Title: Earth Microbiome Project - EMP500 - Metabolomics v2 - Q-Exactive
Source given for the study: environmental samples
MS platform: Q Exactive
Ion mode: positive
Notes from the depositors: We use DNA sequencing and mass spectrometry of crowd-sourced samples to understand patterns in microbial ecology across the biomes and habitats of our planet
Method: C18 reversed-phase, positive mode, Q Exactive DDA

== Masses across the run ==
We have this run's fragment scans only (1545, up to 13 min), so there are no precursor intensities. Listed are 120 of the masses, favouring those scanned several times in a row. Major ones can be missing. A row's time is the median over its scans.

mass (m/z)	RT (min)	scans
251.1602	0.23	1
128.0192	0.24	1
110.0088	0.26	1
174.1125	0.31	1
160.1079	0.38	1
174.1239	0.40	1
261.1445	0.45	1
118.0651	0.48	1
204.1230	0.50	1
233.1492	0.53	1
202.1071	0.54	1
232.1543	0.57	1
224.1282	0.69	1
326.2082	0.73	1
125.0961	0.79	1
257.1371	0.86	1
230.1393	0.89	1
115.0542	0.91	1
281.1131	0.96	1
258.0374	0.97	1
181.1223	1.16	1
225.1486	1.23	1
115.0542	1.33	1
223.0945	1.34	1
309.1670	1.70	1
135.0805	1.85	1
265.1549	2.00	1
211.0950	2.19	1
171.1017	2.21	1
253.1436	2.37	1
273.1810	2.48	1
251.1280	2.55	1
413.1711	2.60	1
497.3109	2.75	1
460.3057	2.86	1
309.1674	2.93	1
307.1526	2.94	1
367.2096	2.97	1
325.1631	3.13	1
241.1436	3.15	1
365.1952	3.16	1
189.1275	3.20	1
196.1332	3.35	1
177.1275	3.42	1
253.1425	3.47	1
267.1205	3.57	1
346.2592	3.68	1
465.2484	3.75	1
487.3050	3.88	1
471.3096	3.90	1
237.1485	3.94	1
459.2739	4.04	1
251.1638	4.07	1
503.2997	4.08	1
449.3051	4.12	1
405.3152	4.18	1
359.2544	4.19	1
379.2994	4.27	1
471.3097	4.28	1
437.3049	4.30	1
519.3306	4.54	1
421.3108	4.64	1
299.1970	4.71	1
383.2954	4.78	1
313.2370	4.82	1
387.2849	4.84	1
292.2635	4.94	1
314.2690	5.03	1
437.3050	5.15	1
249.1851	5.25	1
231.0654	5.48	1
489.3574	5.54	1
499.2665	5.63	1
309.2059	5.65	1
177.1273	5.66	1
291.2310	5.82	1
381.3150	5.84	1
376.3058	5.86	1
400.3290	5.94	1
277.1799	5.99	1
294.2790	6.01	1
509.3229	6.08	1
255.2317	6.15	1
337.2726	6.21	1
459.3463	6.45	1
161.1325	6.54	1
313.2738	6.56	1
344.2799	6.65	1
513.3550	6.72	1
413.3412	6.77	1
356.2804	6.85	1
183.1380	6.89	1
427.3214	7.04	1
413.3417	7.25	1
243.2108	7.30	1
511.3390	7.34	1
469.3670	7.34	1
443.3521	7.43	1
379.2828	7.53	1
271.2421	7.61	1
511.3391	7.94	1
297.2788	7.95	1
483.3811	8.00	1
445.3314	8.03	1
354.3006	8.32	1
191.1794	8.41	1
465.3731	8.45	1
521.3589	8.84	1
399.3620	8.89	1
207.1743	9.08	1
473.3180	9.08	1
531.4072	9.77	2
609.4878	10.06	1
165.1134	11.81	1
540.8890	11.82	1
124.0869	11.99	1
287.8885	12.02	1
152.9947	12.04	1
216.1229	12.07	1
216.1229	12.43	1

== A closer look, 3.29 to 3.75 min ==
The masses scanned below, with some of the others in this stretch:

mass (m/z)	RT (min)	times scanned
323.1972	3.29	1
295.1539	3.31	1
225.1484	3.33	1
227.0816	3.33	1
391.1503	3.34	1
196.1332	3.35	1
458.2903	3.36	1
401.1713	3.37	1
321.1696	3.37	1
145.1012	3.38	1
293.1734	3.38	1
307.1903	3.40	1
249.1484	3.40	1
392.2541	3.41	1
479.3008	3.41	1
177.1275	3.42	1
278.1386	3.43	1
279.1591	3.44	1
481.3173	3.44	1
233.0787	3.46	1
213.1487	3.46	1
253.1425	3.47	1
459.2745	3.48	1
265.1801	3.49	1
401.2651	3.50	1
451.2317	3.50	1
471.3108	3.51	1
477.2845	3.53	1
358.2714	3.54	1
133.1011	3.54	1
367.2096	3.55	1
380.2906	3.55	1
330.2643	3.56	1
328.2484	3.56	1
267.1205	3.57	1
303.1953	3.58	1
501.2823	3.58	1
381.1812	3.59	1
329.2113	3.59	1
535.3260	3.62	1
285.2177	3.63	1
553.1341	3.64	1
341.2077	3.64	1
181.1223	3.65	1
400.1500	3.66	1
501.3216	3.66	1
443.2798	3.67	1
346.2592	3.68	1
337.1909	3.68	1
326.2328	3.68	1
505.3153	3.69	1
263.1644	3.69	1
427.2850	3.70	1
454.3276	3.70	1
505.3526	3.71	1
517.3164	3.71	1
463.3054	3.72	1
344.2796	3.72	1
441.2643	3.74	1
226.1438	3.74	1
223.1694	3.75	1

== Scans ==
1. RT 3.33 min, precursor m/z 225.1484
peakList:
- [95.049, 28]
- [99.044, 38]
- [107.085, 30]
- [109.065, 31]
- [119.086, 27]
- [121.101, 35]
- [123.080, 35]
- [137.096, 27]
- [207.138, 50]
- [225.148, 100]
Level 3: related to the [M+H]+ ion of Walleminone, C=C1CC(O)C(O)C(C)C(=O)CC2C1CC2(C)C, with -C2H4 (-28.0313 Da). Likely C13H20O3, observed as [M+H]+. The link is tentative.
Fragment ions:
95.049 C6H7O+ loss of C7H14O2
107.085 C8H11+ loss of C5H10O3
109.065 C7H9O+ loss of C6H12O2
119.086 C9H11+ loss of C4H10O3
123.080 C8H11O+ loss of C5H10O2
137.096 C9H13O+ loss of C4H8O2
207.138 C13H19O2+ loss of H2O
225.148 C13H21O3+ (precursor)

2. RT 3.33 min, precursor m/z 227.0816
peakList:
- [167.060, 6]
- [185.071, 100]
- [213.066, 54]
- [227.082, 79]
[M+H]+ of C13H10N2O2; best candidate, uncertain: methyl 9H-pyrido[3,4-b]indole-3-carboxylate, COC(=O)c1cc2c(cn1)[nH]c1ccccc12.
Possible structures for C13H10N2O2 [M+H]+ (probability):
methyl 9H-pyrido[3,4-b]indole-3-carboxylate, COC(=O)c1cc2c(cn1)[nH]c1ccccc12: 0.62
COC(=O)c1nccc2c1[nH]c1ccccc12: 0.12
not listed: 0.26
Fragment ions:
167.060 C11H7N2+ loss of C2H4O2
185.071 C11H9N2O+ loss of C2H2O
213.066 C12H9N2O2+ loss of CH2
227.082 C13H11N2O2+ (precursor)

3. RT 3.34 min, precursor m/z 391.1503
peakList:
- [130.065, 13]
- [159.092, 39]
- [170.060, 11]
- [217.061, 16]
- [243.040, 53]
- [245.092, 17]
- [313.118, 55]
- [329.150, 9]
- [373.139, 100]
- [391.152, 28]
Ion formula probably C19H23N2O7+. This scan alone may not settle the call.
Possible structures for C19H22N2O7 [M+H]+ (probability):
Cc1c(C=O)[nH]c(Cc2[nH]c(C(=O)O)c(C)c2CCC(=O)O)c1CCC(=O)O: 0.17
not listed: 0.83
Fragment ions:
130.065 C9H8N+
159.092 C10H11N2+
170.060 C11H8NO+
217.061 C11H9N2O3+ loss of C8H14O4
243.040 C12H7N2O4+ loss of C7H16O3
245.092 C13H13N2O3+ loss of C6H10O4
313.118 C17H17N2O4+ loss of C2H6O3
329.150 C18H21N2O4+ loss of CH2O3
373.139 C19H21N2O6+ loss of H2O
391.152 C19H23N2O7+ (precursor)

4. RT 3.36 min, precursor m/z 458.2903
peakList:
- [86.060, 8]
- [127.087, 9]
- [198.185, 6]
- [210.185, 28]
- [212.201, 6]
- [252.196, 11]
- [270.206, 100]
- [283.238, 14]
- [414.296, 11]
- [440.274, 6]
Ion formula probably C27H40NO5+.
Fragment ions:
86.060 C4H8NO+
198.185 C12H24NO+
210.185 C13H24NO+
212.201 C13H26NO+
252.196 C15H26NO2+
270.206 C15H28NO3+ loss of C12H12O2

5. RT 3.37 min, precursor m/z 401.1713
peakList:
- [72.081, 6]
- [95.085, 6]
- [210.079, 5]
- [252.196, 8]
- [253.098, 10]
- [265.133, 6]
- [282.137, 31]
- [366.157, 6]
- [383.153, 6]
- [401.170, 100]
Ion formula probably C21H25N2O6+. This scan alone may not settle the call.
Fragment ions:
72.081 C4H10N+
95.085 C7H11+
210.079 C13H10N2O+•
253.098 C15H13N2O2+ loss of C6H12O4
265.133 C17H17N2O+ loss of C4H8O5
282.137 C17H18N2O2+•
366.157 C21H22N2O4+•
401.170 C21H25N2O6+ (precursor)

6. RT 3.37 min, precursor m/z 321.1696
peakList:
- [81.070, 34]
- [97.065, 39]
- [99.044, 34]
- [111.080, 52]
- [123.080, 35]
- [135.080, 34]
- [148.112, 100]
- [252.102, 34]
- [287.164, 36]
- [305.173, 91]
Ion formula probably C18H25O5+.
Fragment ions:
81.070 C6H9+
97.065 C6H9O+
99.044 C5H7O2+
111.080 C7H11O+
123.080 C8H11O+ loss of C10H14O4
135.080 C9H11O+ loss of C9H14O4

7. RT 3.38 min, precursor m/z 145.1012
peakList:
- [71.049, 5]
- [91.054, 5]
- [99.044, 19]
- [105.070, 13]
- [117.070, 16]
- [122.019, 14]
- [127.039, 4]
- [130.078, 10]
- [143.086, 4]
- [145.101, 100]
Ion formula probably C11H13+.

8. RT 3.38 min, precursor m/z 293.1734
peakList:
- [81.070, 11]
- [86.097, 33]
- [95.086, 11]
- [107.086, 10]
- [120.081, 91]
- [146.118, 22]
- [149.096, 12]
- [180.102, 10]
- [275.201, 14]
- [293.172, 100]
Low-mass fragments fit 149.096 C10H13O+, 146.118 C7H16NO2+, 120.081 C8H10N+, 107.086 C8H11+, 95.086 C7H11+, 86.097 C5H12N+, 81.070 C6H9+. Often a marker: 120.081 (phenylalanine immonium), 86.097 (leucine or isoleucine immonium); isomers are possible.

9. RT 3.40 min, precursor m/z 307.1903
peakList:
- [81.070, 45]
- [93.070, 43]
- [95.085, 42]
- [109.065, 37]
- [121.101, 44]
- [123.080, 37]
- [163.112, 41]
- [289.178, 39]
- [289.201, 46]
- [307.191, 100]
Composition C18H27O4+; not identified further.
Fragment ions:
81.070 C6H9+
93.070 C7H9+
95.085 C7H11+
109.065 C7H9O+ loss of C11H18O3
123.080 C8H11O+ loss of C10H16O3
163.112 C11H15O+ loss of C7H12O3
307.191 C18H27O4+ (precursor)

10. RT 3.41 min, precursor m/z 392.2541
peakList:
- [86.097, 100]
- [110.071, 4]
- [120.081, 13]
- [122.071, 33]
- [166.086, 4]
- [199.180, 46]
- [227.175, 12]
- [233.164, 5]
[M+H]+ of C21H33N3O4; a weak lead is Leu-Leu-Phe, CC(C)CC(N)C(=O)NC(CC(C)C)C(=O)NC(Cc1ccccc1)C(=O)O or something close to it. Class: Polypeptides.
Possible structures for C21H33N3O4 [M+H]+ (probability):
Leu-Leu-Phe, CC(C)CC(N)C(=O)NC(CC(C)C)C(=O)NC(Cc1ccccc1)C(=O)O: 0.21
Ile-Leu-Phe, CCC(C)C(N)C(=O)NC(CC(C)C)C(=O)NC(Cc1ccccc1)C(=O)O: 0.05
Leu-Ile-Phe, CCC(C)C(NC(=O)C(N)CC(C)C)C(=O)NC(Cc1ccccc1)C(=O)O: 0.05
Ile-Ile-Phe, CCC(C)C(N)C(=O)NC(C(=O)NC(Cc1ccccc1)C(=O)O)C(C)CC: 0.04
not listed: 0.65
Fragment ions:
86.097 C5H12N+
110.071 C5H8N3+
120.081 C8H10N+
122.071 C6H8N3+
166.086 C9H12NO2+
199.180 C11H23N2O+ loss of C10H11NO3
227.175 C12H23N2O2+ loss of C9H11NO2
233.164 C14H21N2O+ loss of C7H13NO3

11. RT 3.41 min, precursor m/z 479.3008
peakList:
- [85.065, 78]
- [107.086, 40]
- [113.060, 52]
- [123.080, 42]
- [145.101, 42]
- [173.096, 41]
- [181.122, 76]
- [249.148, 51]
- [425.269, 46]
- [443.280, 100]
Precursor loses 2 H2O to 443.280, 3 H2O to 425.269. Low-mass fragments fit 123.080 C8H11O+, 113.060 C6H9O2+, 107.086 C8H11+, 85.065 C5H9O+.

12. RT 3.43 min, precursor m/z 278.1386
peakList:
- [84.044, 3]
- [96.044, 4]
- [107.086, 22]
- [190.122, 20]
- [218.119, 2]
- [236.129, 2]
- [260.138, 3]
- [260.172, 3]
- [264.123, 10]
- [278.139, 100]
Composition C15H20NO4+; not identified further.
Fragment ions:
84.044 C4H6NO+ loss of C11H14O3
96.044 C5H6NO+ loss of C10H14O3
107.086 C8H11+ loss of C7H9NO4
190.122 C12H16NO+ loss of C3H4O3
218.119 C13H16NO2+ loss of C2H4O2
236.129 C13H18NO3+ loss of C2H2O
264.123 C14H18NO4+ loss of CH2
278.139 C15H20NO4+ (precursor)

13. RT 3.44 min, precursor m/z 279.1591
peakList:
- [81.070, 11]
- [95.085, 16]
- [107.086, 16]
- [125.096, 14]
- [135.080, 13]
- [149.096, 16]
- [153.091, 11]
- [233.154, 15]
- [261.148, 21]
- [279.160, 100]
Precursor loses H2O to 261.148, CH2O2 to 233.154. Low-mass fragments fit 149.096 C10H13O+, 135.080 C9H11O+, 125.096 C8H13O+, 107.086 C8H11+, 95.085 C7H11+, 81.070 C6H9+.

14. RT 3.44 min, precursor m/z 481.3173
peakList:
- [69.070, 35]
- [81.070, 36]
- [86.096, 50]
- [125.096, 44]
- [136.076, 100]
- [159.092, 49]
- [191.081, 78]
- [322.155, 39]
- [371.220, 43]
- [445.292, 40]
Ranked ion formulas (unconfirmed): C28H41N4O3+, score 0.19. Low-mass fragments fit 159.092 C10H11N2+, 136.076 C8H10NO+, 125.096 C8H13O+, 86.096 C5H12N+, 81.070 C6H9+, 69.070 C5H9+. Often a marker: 159.092 (tryptophan immonium), 136.076 (tyrosine immonium), 86.096 (leucine or isoleucine immonium); isomers are possible.

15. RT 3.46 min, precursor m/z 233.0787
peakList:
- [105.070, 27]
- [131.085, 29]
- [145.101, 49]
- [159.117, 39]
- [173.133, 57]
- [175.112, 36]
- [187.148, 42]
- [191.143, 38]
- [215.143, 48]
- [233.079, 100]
Low-mass fragments fit 105.070 C8H9+.

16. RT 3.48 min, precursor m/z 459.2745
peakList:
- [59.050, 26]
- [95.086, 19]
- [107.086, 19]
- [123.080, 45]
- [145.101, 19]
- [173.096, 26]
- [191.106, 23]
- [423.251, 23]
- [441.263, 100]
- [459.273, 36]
Composition C27H39O6+; not identified further.
Fragment ions:
59.050 C3H7O+
95.086 C7H11+
107.086 C8H11+
123.080 C8H11O+
173.096 C12H13O+
191.106 C12H15O2+
441.263 C27H37O5+ loss of H2O
459.273 C27H39O6+ (precursor)

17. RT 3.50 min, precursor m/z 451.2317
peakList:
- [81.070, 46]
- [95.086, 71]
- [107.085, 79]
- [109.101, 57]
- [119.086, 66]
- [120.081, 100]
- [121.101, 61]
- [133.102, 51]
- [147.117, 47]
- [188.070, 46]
Ion formula probably C20H36KN4O5+. Another ion of the same compound would help confirm this.
Fragment ions:
81.070 C6H9+
95.086 C7H11+
107.085 C8H11+
109.101 C8H13+
119.086 C9H11+
120.081 C8H10N+
188.070 C11H10NO2+

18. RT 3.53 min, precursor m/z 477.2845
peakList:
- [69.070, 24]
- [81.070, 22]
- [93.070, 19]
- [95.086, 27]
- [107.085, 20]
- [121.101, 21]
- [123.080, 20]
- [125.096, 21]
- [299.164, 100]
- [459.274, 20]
Level 4: C27H40O7 | [M+H]+.
Fragment ions:
69.070 C5H9+
81.070 C6H9+
93.070 C7H9+
95.086 C7H11+
107.085 C8H11+
123.080 C8H11O+
125.096 C8H13O+
299.164 C19H23O3+ loss of C8H18O4
459.274 C27H39O6+ loss of H2O

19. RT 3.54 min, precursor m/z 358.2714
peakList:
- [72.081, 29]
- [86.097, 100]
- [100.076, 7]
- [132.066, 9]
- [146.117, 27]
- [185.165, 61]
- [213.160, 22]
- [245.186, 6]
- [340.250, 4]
Ion C18H36N3O4+, likely [M+H]+ of C18H35N3O4; structure open. Class: Polypeptides.
Fragment ions:
72.081 C4H10N+
86.097 C5H12N+
100.076 C5H10NO+
132.066 C5H10NO3+
146.117 C7H16NO2+
185.165 C10H21N2O+ loss of C8H15NO3
213.160 C11H21N2O2+ loss of C7H15NO2
245.186 C12H25N2O3+ loss of C6H11NO

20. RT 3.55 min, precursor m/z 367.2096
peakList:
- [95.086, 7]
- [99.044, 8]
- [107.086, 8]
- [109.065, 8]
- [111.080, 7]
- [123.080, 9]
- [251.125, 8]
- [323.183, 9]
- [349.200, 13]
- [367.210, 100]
Ion C18H32NaO6+, likely [M+Na]+ of C18H32O6; structure open. This scan alone may not settle the call.
Fragment ions:
95.086 C7H11+
99.044 C5H7O2+
107.086 C8H11+
109.065 C7H9O+
111.080 C7H11O+
123.080 C8H11O+
251.125 C12H20NaO4+ loss of C6H12O2
323.183 C16H28NaO5+ loss of C2H4O
367.210 C18H32NaO6+ (precursor)

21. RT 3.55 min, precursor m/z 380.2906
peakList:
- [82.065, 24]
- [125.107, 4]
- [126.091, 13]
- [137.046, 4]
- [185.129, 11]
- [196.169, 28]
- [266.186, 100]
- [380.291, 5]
Ranked ion formulas (unconfirmed): C21H38N3O3+, score 0.73. Top candidate: [M+H]+ of C21H37N3O3. Assuming C21H38N3O3+: fragment formulas: 266.186 C14H24N3O2+, 196.169 C12H22NO+, 185.129 C9H17N2O2+, 126.091 C7H12NO+, 125.107 C7H13N2+, 82.065 C5H8N+.

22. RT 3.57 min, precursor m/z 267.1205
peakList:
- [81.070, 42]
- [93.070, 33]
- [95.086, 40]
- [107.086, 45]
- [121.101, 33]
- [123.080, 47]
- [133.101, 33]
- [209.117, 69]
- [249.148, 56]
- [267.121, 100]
Ion formula probably C12H20NaO5+. Another ion of the same compound would help confirm this.
Fragment ions:
81.070 C6H9+ loss of C6H11NaO5
93.070 C7H9+ loss of C5H11NaO5
95.086 C7H11+ loss of C5H9NaO5
107.086 C8H11+ loss of C4H9NaO5
123.080 C8H11O+ loss of C4H9NaO4
209.117 C12H17O3+
267.121 C12H20NaO5+ (precursor)

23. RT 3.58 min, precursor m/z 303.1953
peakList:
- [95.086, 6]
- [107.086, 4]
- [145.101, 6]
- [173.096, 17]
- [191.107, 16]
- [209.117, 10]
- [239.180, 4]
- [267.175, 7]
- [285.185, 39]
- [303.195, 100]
Composition C19H27O3+; not identified further.
Fragment ions:
95.086 C7H11+
107.086 C8H11+ loss of C11H16O3
173.096 C12H13O+ loss of C7H14O2
191.107 C12H15O2+ loss of C7H12O
209.117 C12H17O3+ loss of C7H10
239.180 C18H23+ loss of CH2O2 + H2O
267.175 C19H23O+ loss of 2 H2O
285.185 C19H25O2+ loss of H2O
303.195 C19H27O3+ (precursor)

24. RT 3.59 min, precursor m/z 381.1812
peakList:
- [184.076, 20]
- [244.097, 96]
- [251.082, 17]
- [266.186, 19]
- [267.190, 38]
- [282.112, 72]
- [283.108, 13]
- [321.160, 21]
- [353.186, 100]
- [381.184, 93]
Ranked ion formulas (unconfirmed): C22H25N2O4+, score 0.61. Top candidate: [M+H]+ of C22H24N2O4. Assuming C22H25N2O4+: peaks explained: 353.186 C21H25N2O3+, 321.160 C20H21N2O2+, 283.108 C16H15N2O3+, 282.112 C17H16NO3+, 251.082 C15H11N2O2+, 244.097 C14H14NO3+, 184.076 C12H10NO+. Precursor loses CO to 353.186, C2H4O2 to 321.160.

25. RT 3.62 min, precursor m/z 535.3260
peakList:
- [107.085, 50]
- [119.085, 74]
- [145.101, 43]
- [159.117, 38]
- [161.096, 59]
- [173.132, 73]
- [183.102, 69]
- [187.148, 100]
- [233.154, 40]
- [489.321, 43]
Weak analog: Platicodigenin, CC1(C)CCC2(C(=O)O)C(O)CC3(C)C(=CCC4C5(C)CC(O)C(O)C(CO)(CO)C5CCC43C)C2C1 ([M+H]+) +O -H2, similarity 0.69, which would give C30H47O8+. Ranked ion formulas (unconfirmed): C30H47O8+, score 0.89. Assuming C30H47O8+: assigned ions: 489.321 C29H45O6+, 233.154 C15H21O2+, 187.148 C14H19+, 183.102 C10H15O3+, 161.096 C11H13O+, 119.085 C9H11+, 107.085 C8H11+. Precursor loses CH2O2 to 489.321.

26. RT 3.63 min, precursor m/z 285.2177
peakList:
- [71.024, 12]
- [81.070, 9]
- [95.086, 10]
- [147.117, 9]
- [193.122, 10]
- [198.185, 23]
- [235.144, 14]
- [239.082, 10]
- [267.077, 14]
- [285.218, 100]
Ion formula probably C15H29N2O3+. This scan alone may not settle the call.
Fragment ions:
71.024 C2H3N2O+
81.070 C6H9+
95.086 C7H11+ loss of C8H18N2O3
193.122 C12H17O2+
198.185 C12H24NO+ loss of C3H5NO2
285.218 C15H29N2O3+ (precursor)

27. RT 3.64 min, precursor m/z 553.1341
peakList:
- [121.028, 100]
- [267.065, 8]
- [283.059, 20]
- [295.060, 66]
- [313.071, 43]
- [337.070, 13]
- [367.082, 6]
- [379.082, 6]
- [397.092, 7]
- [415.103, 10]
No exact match. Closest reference: Vitexin 2''-O-p-coumarate, O=C(C=Cc1ccc(O)cc1)OC1C(c2c(O)cc(O)c3c(=O)cc(-c4ccc(O)cc4)oc23)OC(CO)C(O)C1O ([M+H]+ 579.1497), shifted by -26.0157 (-C2H2). That gives C28H24O12 ([M+H]+). Reads as C2H2 fewer. Treat the relationship as a lead only.
Fragment ions:
121.028 C7H5O2+
267.065 C16H11O4+
295.060 C17H11O5+
313.071 C17H13O6+
337.070 C19H13O6+
367.082 C20H15O7+ loss of C8H10O5
379.082 C21H15O7+ loss of C7H10O5
397.092 C21H17O8+ loss of C7H8O4
415.103 C21H19O9+ loss of C7H6O3

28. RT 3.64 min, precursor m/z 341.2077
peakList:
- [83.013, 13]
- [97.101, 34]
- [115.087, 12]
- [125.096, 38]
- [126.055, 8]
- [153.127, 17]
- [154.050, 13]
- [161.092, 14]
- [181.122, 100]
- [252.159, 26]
Ion formula probably C17H29N2O5+.
Fragment ions:
83.013 C4H3O2+
97.101 C7H13+
115.087 C5H11N2O+
125.096 C8H13O+
126.055 C6H8NO2+
153.127 C10H17O+ loss of C7H12N2O4
154.050 C7H8NO3+ loss of C10H21NO2
161.092 C6H13N2O3+ loss of C11H16O2
181.122 C11H17O2+ loss of C6H12N2O3
252.159 C14H22NO3+ loss of C3H7NO2

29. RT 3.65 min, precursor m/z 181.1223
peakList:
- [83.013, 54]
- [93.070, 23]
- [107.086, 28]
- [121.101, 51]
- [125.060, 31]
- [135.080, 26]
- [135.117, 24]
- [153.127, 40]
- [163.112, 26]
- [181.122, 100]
Composition C11H17O2+; not identified further.
Fragment ions:
83.013 C4H3O2+ loss of C7H14
93.070 C7H9+ loss of C4H8O2
107.086 C8H11+ loss of C3H6O2
125.060 C7H9O2+ loss of C4H8
135.080 C9H11O+ loss of C2H6O
153.127 C10H17O+ loss of CO
163.112 C11H15O+ loss of H2O
181.122 C11H17O2+ (precursor)

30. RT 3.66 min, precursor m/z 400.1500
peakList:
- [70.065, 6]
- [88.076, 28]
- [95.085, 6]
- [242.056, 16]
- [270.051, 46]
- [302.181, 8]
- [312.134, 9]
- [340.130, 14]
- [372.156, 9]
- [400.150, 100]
Ion formula probably C20H22N3O6+. Another ion of the same compound would help confirm this.
Fragment ions:
70.065 C4H8N+
88.076 C4H10NO+
95.085 C7H11+
242.056 C12H8N3O3+ loss of C8H14O3
270.051 C13H8N3O4+ loss of C7H14O2
312.134 C17H18N3O3+ loss of C3H4O3
340.130 C18H18N3O4+ loss of C2H4O2
372.156 C19H22N3O5+ loss of CO
400.150 C20H22N3O6+ (precursor)

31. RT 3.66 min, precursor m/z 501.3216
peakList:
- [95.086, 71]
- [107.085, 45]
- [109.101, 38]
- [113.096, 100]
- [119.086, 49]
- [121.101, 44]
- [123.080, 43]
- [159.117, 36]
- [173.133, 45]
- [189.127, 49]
Formula only (level 4): ion C30H45O6+; adduct uncertain.
Fragment ions:
95.086 C7H11+
107.085 C8H11+
109.101 C8H13+
113.096 C7H13O+
119.086 C9H11+
123.080 C8H11O+
189.127 C13H17O+

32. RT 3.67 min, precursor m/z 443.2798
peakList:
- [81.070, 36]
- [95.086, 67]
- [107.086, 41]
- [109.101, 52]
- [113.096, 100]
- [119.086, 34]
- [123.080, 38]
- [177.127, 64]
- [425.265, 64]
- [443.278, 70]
Ranked ion formulas (unconfirmed): C27H39O5+, score 0.85. Assuming C27H39O5+: fragment formulas: 177.127 C12H17O+, 123.080 C8H11O+, 119.086 C9H11+, 113.096 C7H13O+, 109.101 C8H13+, 107.086 C8H11+, 95.086 C7H11+, 81.070 C6H9+.

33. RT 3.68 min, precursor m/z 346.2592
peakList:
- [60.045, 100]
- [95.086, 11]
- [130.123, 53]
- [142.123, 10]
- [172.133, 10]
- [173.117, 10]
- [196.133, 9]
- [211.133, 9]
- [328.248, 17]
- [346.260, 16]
Ion formula probably C18H36NO5+. This scan alone may not settle the call.
Fragment ions:
60.045 C2H6NO+
95.086 C7H11+
130.123 C7H16NO+
142.123 C8H16NO+
172.133 C9H18NO2+ loss of C9H18O3
328.248 C18H34NO4+ loss of H2O
346.260 C18H36NO5+ (precursor)

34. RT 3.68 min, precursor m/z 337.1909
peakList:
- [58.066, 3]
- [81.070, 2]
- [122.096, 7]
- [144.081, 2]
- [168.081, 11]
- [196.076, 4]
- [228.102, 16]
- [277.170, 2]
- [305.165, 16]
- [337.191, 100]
Composition C21H25N2O2+; not identified further.
Fragment ions:
58.066 C3H8N+
81.070 C6H9+
122.096 C8H12N+
144.081 C10H10N+ loss of C11H15NO2
168.081 C12H10N+ loss of C9H15NO2
196.076 C13H10NO+ loss of C8H15NO
228.102 C14H14NO2+ loss of C7H11N
277.170 C19H21N2+ loss of C2H4O2
305.165 C20H21N2O+ loss of CH4O
337.191 C21H25N2O2+ (precursor)

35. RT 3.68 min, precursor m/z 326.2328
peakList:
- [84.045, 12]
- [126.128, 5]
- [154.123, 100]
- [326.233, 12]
Composition C18H32NO4+; not identified further.
Fragment ions:
84.045 C4H6NO+
126.128 C8H16N+
154.123 C9H16NO+ loss of C9H16O3
326.233 C18H32NO4+ (precursor)

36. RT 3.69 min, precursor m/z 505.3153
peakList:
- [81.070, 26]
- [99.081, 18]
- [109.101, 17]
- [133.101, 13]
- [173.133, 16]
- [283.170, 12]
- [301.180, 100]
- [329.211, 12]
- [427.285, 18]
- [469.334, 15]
Composition C29H45O7+; not identified further. Class: Steroids and steroid derivatives.
Fragment ions:
81.070 C6H9+
99.081 C6H11O+
109.101 C8H13+
283.170 C19H23O2+
301.180 C19H25O3+
329.211 C21H29O3+ loss of C8H16O4
427.285 C27H39O4+ loss of C2H6O3

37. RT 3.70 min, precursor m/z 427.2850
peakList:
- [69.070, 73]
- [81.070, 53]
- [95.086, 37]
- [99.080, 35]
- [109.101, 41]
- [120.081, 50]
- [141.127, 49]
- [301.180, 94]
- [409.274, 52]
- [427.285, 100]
Level 4: C27H39O4+.
Fragment ions:
69.070 C5H9+
81.070 C6H9+
95.086 C7H11+
99.080 C6H11O+
109.101 C8H13+
141.127 C9H17O+
301.180 C19H25O3+ loss of C8H14O
409.274 C27H37O3+ loss of H2O
427.285 C27H39O4+ (precursor)

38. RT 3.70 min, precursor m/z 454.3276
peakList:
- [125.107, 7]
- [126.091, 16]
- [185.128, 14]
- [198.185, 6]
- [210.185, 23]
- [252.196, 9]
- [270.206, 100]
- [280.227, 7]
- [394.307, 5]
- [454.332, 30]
Ion formula probably C24H44N3O5+.
Fragment ions:
125.107 C7H13N2+
126.091 C7H12NO+
185.128 C9H17N2O2+
198.185 C12H24NO+
210.185 C13H24NO+
252.196 C15H26NO2+
270.206 C15H28NO3+ loss of C9H16N2O2
280.227 C17H30NO2+ loss of C7H14N2O3
394.307 C22H40N3O3+ loss of C2H4O2
454.332 C24H44N3O5+ (precursor)

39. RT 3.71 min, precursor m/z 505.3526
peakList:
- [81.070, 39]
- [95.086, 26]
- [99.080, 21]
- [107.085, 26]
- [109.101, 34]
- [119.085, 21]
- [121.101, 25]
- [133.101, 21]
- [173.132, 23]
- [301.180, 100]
Ion C30H49O6+, likely [M+H]+ of C30H48O6; structure open.
Fragment ions:
81.070 C6H9+
95.086 C7H11+
99.080 C6H11O+
107.085 C8H11+
109.101 C8H13+
119.085 C9H11+
301.180 C19H25O3+

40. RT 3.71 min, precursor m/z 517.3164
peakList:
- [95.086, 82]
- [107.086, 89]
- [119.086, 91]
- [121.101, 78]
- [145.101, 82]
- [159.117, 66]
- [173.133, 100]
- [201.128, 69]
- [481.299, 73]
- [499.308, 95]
Ion C30H45O7+, likely [M+H]+ of C30H44O7; structure open.
Fragment ions:
95.086 C7H11+
107.086 C8H11+
119.086 C9H11+
201.128 C14H17O+

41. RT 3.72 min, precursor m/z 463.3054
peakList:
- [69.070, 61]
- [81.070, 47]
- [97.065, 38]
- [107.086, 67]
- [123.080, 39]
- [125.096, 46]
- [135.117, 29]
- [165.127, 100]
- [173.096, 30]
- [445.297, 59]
Composition C27H43O6+; not identified further. Class: Steroids and steroid derivatives.
Fragment ions:
69.070 C5H9+
81.070 C6H9+
97.065 C6H9O+
107.086 C8H11+
123.080 C8H11O+
125.096 C8H13O+
165.127 C11H17O+
173.096 C12H13O+

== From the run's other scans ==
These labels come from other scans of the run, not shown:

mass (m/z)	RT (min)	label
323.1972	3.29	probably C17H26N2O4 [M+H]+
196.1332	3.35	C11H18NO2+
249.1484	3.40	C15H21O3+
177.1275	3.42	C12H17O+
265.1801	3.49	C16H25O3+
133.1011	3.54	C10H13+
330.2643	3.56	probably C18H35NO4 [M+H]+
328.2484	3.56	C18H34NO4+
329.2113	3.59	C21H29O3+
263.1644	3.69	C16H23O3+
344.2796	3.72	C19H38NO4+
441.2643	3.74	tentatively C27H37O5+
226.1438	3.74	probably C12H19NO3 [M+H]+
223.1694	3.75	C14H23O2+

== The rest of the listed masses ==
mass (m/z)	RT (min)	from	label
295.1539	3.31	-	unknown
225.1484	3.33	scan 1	probably C13H20O3 [M+H]+
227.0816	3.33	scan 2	tentatively methyl 9H-pyrido[3,4-b]indole-3-carboxylate, C13H10N2O2 [M+H]+
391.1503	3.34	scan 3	tentatively C19H23N2O7+
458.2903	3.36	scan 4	tentatively C27H40NO5+
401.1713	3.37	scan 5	tentatively C21H25N2O6+
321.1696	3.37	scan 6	tentatively C18H25O5+
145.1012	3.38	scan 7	tentatively C11H13+
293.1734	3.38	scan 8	unknown
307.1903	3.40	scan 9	C18H27O4+
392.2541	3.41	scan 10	tentatively Leu-Leu-Phe or an isomer, C21H33N3O4 [M+H]+
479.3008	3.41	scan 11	unknown
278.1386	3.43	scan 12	C15H20NO4+
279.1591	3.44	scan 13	unknown
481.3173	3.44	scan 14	unknown
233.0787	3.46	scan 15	unknown
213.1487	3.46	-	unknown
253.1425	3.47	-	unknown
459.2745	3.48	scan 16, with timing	probably [M+H-H2O]+ of the molecule that gives 477.2845 (C27H40O7)
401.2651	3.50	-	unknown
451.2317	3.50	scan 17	tentatively C20H36KN4O5+
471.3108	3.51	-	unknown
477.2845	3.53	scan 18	probably C27H40O7 [M+H]+
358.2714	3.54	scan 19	probably C18H35N3O4 [M+H]+
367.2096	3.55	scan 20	probably C18H32O6 [M+Na]+
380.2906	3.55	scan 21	unknown
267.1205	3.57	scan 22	tentatively C12H20NaO5+
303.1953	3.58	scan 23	C19H27O3+
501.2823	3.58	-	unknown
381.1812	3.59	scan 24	unknown
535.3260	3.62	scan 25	unknown
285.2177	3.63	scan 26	tentatively C15H29N2O3+
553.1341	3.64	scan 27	probably C28H24O12 [M+H]+
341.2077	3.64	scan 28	tentatively C17H29N2O5+
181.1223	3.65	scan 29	C11H17O2+
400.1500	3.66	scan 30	tentatively C20H22N3O6+
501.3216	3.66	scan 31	C30H45O6+
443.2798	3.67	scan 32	unknown
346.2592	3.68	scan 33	tentatively C18H36NO5+
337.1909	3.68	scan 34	C21H25N2O2+
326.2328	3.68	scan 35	C18H32NO4+
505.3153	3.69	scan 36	C29H45O7+
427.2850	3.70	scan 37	C27H39O4+
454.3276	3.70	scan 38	tentatively C24H44N3O5+
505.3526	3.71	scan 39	probably C30H48O6 [M+H]+
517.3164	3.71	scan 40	probably C30H44O7 [M+H]+
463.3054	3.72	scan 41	C27H43O6+

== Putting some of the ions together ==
- At 3.53 min, 2 masses probably come from one molecule, C27H40O7: 477.2845 [M+H]+ and 459.2745 [M+H-H2O]+.